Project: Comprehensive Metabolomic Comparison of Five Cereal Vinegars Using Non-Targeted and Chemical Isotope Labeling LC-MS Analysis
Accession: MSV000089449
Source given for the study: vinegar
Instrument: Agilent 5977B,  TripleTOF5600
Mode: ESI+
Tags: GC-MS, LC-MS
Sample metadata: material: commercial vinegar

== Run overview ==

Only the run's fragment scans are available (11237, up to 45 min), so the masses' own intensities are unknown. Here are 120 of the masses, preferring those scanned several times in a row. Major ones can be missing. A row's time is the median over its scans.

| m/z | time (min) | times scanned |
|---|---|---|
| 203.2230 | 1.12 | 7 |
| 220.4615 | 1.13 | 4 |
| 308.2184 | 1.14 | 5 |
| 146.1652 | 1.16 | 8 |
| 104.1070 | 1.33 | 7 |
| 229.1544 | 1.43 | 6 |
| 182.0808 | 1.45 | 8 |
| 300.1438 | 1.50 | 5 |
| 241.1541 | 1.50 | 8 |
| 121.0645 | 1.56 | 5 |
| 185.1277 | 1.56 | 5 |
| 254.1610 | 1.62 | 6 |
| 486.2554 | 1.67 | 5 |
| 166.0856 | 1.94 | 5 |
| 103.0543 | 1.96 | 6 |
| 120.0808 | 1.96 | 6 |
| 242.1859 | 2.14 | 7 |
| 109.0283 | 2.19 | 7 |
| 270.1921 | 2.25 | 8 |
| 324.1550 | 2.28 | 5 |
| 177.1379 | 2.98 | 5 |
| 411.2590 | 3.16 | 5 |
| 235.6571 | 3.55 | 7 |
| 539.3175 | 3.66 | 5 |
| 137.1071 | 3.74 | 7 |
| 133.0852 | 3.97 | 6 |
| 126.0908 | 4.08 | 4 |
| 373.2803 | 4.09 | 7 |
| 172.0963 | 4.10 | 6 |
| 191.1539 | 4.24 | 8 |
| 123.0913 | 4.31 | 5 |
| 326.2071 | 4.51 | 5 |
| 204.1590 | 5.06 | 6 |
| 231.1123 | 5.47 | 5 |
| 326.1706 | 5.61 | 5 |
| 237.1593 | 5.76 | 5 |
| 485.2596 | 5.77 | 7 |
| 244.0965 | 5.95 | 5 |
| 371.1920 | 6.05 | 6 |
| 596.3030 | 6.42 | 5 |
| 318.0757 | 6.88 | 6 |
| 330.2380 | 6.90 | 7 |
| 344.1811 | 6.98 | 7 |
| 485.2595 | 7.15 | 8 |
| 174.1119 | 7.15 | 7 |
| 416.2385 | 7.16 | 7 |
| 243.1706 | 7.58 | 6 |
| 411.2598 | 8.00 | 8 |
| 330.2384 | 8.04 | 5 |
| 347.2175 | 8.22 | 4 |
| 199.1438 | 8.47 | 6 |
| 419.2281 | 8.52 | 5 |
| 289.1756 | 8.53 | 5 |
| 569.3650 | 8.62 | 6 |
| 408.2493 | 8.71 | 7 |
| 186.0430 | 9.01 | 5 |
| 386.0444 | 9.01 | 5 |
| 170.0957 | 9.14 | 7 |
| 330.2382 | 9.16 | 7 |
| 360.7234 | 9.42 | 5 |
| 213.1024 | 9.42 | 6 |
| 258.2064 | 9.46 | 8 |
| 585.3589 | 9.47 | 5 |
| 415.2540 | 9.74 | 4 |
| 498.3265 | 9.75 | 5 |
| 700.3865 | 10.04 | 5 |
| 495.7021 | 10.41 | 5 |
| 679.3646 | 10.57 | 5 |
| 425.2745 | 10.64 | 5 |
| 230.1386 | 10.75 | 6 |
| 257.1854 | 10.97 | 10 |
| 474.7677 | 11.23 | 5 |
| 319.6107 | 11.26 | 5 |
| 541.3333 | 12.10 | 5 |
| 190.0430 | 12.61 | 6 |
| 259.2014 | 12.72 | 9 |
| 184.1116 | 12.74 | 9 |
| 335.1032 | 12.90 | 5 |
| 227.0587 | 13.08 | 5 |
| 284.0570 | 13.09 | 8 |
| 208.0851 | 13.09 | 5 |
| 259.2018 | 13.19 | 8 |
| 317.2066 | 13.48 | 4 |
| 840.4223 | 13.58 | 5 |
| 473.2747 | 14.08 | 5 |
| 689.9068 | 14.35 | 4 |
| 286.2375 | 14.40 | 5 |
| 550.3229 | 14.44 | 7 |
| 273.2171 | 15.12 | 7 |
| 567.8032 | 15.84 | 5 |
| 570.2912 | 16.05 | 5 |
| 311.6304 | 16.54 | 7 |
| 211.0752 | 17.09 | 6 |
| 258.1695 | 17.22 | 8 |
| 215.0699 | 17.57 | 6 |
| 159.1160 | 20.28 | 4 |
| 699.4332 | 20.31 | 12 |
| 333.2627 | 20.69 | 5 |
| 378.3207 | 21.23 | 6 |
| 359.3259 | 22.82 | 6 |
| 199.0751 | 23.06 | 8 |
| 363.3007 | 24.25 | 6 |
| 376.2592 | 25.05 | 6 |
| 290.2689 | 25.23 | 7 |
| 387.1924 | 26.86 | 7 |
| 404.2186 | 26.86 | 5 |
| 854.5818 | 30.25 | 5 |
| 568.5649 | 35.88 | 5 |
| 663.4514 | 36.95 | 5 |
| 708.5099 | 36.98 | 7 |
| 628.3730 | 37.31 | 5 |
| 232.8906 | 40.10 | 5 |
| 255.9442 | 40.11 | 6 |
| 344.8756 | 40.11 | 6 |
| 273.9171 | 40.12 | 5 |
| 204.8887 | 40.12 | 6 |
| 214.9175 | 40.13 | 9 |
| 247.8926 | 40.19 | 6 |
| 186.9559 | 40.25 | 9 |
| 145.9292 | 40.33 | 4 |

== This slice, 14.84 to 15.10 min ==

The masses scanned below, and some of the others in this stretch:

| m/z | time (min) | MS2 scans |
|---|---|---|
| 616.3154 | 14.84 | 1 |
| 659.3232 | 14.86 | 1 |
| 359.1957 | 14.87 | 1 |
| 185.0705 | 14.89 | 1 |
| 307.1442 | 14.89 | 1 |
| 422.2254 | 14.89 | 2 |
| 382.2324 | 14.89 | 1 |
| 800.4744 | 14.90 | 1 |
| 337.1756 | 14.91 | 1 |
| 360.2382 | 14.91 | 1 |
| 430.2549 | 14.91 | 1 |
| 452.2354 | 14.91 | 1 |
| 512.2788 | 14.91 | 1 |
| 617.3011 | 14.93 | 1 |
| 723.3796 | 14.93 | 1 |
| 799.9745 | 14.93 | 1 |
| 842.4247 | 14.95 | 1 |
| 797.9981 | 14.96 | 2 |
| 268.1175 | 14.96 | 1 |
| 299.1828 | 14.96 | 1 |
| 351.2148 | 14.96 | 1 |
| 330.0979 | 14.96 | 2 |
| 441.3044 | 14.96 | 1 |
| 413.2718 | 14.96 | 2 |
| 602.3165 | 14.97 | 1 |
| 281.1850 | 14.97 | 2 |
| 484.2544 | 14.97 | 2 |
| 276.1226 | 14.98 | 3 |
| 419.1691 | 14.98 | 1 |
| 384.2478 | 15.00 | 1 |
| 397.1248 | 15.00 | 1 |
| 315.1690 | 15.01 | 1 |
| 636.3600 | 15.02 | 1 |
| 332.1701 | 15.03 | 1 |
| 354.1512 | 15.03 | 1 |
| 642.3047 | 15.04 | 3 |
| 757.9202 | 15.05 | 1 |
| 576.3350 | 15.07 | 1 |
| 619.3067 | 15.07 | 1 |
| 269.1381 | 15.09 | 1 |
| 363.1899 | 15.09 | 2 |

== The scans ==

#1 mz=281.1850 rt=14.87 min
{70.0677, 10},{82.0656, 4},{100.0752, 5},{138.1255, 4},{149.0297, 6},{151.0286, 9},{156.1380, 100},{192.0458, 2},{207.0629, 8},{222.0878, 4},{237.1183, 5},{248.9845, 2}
Ion formula probably C15H25N2O3+. (p = 0.57).
Fragment ions: 82.0656: C5H8N+ | 100.0752: C5H10NO+ | 156.1380: C9H18NO+

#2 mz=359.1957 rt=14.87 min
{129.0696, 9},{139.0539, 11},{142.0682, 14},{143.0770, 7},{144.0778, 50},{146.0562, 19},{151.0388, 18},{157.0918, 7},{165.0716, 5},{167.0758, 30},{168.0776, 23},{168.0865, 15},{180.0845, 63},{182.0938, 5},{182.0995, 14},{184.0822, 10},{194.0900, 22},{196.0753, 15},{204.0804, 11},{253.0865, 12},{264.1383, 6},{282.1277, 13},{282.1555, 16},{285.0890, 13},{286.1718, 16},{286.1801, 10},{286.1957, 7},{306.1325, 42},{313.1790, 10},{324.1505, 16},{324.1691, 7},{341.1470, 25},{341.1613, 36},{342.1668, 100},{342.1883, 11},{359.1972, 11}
Ion formula probably C20H27N2O4+.

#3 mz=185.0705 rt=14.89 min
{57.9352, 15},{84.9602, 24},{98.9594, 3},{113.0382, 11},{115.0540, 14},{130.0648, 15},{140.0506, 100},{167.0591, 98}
Ion C11H9N2O+, likely [M+H]+ of C11H8N2O; structure open. (p = 0.96).
Fragment ions: 113.0382: C9H5+ loss of C2H4N2O | 115.0540: C9H7+ loss of C2H2N2O | 130.0648: C9H8N+ loss of C2HNO | 140.0506: C10H6N+ loss of CH3NO
Possible structures for C11H8N2O [M+H]+ (probability): Oc1nccc2c1[nH]c1ccccc12, p=0.05 | 2,9-dihydropyrido[3,4-b]indol-3-one, O=c1cc2c(c[nH]1)[nH]c1ccccc12, p=0.04 | 2,5-dihydropyrido[4,3-b]indol-1-one, O=c1[nH]ccc2[nH]c3ccccc3c12, p=0.03 | something else, p=0.88

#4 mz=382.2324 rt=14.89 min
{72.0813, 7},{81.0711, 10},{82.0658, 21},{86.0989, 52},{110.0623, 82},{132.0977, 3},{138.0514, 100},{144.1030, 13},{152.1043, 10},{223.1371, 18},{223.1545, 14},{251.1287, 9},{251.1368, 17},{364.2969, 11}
Ion formula probably C22H33NNaO3+. Another ion of the same compound would help confirm this.

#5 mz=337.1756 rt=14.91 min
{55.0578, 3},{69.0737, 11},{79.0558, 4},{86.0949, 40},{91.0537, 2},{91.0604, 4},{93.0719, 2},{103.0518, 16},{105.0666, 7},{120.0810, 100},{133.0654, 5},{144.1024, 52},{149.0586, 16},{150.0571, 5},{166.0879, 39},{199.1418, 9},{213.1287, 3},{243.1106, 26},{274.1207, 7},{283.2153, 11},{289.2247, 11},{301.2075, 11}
Ion C17H25N2O5+, likely [M+H]+ of C17H24N2O5; structure open. A better scan would help confirm this. (p = 0.86).
Fragment ions: 105.0666: C3H9N2O2+ | 120.0810: C8H10N+ | 133.0654: C9H9O+ | 144.1024: C7H14NO2+ | 243.1106: C11H17NO5+•

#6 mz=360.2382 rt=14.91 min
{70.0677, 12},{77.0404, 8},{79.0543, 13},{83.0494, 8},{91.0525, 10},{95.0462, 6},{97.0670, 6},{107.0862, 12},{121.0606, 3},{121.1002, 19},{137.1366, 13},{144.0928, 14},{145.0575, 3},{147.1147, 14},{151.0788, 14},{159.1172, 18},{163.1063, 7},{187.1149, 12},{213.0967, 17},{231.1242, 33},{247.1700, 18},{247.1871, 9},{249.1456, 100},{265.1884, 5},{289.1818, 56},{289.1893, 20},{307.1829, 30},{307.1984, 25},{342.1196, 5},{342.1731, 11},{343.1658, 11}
Small ions: 159.1172 C12H15+, 107.0862 C8H11+, 79.0543 C6H7+.

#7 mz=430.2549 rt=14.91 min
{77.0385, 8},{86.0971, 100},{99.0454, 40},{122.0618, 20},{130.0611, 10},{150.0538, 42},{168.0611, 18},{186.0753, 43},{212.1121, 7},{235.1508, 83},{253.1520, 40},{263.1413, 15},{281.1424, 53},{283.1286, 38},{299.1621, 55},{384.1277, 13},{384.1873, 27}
Small ions: 86.0971 C5H12N+, 77.0385 C6H5+.

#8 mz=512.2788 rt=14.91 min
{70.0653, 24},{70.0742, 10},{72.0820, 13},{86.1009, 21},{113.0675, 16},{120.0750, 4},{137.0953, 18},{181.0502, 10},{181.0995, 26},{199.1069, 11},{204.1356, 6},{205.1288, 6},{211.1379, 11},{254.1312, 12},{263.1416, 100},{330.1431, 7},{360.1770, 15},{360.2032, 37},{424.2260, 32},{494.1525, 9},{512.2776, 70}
Small ions: 72.0820 C4H10N+, 70.0653 C4H8N+.

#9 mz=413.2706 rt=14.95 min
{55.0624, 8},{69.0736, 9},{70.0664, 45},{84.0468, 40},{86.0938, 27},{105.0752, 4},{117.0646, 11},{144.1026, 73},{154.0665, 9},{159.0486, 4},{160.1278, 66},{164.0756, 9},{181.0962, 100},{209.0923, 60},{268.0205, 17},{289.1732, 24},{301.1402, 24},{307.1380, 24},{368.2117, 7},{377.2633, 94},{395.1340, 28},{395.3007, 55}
Small ions: 144.1026 C7H14NO2+, 70.0664 C4H8N+.

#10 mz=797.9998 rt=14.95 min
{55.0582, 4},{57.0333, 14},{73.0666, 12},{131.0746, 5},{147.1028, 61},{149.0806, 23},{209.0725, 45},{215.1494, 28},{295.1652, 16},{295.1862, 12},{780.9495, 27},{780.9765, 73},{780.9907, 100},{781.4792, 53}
Precursor loses NH3 to 780.9765. Small ions: 147.1028 C7H15O3+, 57.0333 C3H5O+.

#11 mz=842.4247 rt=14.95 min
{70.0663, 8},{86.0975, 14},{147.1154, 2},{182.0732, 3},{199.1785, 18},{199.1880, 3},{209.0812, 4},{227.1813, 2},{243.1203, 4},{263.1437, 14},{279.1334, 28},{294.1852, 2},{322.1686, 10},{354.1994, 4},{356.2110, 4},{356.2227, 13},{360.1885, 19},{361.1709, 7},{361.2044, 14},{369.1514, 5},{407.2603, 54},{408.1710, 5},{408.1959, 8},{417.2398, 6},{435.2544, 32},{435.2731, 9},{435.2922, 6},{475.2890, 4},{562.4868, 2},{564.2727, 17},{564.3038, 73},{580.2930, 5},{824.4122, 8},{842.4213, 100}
Small ions: 86.0975 C5H12N+, 70.0663 C4H8N+.

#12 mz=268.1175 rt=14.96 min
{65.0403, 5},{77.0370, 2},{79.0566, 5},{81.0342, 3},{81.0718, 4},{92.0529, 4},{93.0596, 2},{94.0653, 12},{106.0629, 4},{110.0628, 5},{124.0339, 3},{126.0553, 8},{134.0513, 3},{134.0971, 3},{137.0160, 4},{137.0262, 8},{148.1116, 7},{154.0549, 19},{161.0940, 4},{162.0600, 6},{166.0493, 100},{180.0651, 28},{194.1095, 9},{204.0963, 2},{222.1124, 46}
Ion C13H18NO5+, likely [M+H]+ of C13H17NO5; structure open. (p = 0.93). Class: Carboxylic acids and derivatives.
Fragment ions: 94.0653: C6H8N+ | 126.0553: C6H8NO2+ | 148.1116: C10H14N+ | 166.0493: C8H8NO3+ | 180.0651: C9H10NO3+ loss of C4H8O2 | 222.1124: C12H16NO3+ loss of CH2O2

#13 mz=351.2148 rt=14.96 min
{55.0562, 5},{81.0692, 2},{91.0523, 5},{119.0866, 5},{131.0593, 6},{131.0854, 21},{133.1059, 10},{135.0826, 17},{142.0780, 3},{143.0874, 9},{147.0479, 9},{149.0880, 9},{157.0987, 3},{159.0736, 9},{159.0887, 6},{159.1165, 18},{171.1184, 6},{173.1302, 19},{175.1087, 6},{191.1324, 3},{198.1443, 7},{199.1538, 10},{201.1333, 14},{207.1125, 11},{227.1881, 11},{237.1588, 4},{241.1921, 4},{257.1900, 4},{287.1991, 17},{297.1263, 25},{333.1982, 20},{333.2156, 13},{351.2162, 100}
Ion formula probably C20H31O5+.

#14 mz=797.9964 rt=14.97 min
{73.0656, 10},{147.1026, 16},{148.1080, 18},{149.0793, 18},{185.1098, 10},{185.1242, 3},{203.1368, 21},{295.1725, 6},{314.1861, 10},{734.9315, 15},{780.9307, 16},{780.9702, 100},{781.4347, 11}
Precursor loses NH3 to 780.9702. Small ions: 148.1080 C5H14N3O2+, 147.1026 C7H15O3+, 73.0656 C4H9O+.

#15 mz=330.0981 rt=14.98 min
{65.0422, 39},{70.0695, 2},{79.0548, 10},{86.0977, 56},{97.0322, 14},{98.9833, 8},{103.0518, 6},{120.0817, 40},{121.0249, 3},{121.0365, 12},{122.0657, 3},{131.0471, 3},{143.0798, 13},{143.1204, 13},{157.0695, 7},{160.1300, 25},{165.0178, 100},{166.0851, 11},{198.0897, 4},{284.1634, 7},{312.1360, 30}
Small ions: 120.0817 C8H10N+, 79.0548 C6H7+.

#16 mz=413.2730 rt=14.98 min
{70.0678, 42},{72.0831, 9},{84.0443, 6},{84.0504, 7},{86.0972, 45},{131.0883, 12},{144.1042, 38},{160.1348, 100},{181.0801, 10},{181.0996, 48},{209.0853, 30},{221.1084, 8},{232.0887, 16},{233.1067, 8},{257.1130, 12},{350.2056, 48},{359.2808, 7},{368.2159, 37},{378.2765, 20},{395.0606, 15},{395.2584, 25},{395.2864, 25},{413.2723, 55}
Precursor loses C2H7N to 368.2159. Small ions: 86.0972 C5H12N+, 84.0443 C4H6NO+.

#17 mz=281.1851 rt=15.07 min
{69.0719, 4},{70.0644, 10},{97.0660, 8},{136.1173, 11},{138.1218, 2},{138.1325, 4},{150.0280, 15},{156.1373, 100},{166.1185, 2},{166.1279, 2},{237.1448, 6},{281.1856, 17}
Ion formula probably C15H25N2O3+. A better scan would help confirm this.

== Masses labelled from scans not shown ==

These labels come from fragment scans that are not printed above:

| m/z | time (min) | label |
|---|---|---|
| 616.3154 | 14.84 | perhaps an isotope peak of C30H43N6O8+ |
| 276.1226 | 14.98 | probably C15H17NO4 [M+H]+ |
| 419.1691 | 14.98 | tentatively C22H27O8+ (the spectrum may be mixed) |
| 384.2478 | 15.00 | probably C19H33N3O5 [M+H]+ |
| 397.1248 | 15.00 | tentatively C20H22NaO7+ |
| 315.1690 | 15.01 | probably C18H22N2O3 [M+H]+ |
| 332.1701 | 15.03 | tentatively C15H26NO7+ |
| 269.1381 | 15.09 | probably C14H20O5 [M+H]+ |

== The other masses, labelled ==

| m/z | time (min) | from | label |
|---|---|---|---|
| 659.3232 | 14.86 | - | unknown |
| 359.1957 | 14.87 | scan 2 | tentatively C20H27N2O4+ |
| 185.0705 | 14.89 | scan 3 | probably C11H8N2O [M+H]+ |
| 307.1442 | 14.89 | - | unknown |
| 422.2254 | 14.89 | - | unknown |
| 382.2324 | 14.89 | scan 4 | tentatively C22H33NNaO3+ |
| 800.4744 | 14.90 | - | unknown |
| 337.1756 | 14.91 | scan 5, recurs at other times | probably C17H24N2O5 [M+H]+ (perhaps background, or a peak's tail) |
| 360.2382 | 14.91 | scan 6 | unknown |
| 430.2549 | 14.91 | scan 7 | unknown |
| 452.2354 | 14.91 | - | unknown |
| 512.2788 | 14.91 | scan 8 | unknown |
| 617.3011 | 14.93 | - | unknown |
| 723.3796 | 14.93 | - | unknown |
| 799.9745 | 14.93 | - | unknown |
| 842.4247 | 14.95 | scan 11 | unknown |
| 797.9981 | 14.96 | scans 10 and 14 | unknown |
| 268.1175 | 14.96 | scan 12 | probably C13H17NO5 [M+H]+ |
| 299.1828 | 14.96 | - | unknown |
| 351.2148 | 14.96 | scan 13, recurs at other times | tentatively C20H31O5+ (perhaps background, or a peak's tail) |
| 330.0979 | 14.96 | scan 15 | unknown |
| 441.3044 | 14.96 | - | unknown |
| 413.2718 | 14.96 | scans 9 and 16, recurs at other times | unknown (perhaps background, or a peak's tail) |
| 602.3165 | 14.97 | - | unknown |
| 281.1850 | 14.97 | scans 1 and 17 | tentatively C15H25N2O3+ |
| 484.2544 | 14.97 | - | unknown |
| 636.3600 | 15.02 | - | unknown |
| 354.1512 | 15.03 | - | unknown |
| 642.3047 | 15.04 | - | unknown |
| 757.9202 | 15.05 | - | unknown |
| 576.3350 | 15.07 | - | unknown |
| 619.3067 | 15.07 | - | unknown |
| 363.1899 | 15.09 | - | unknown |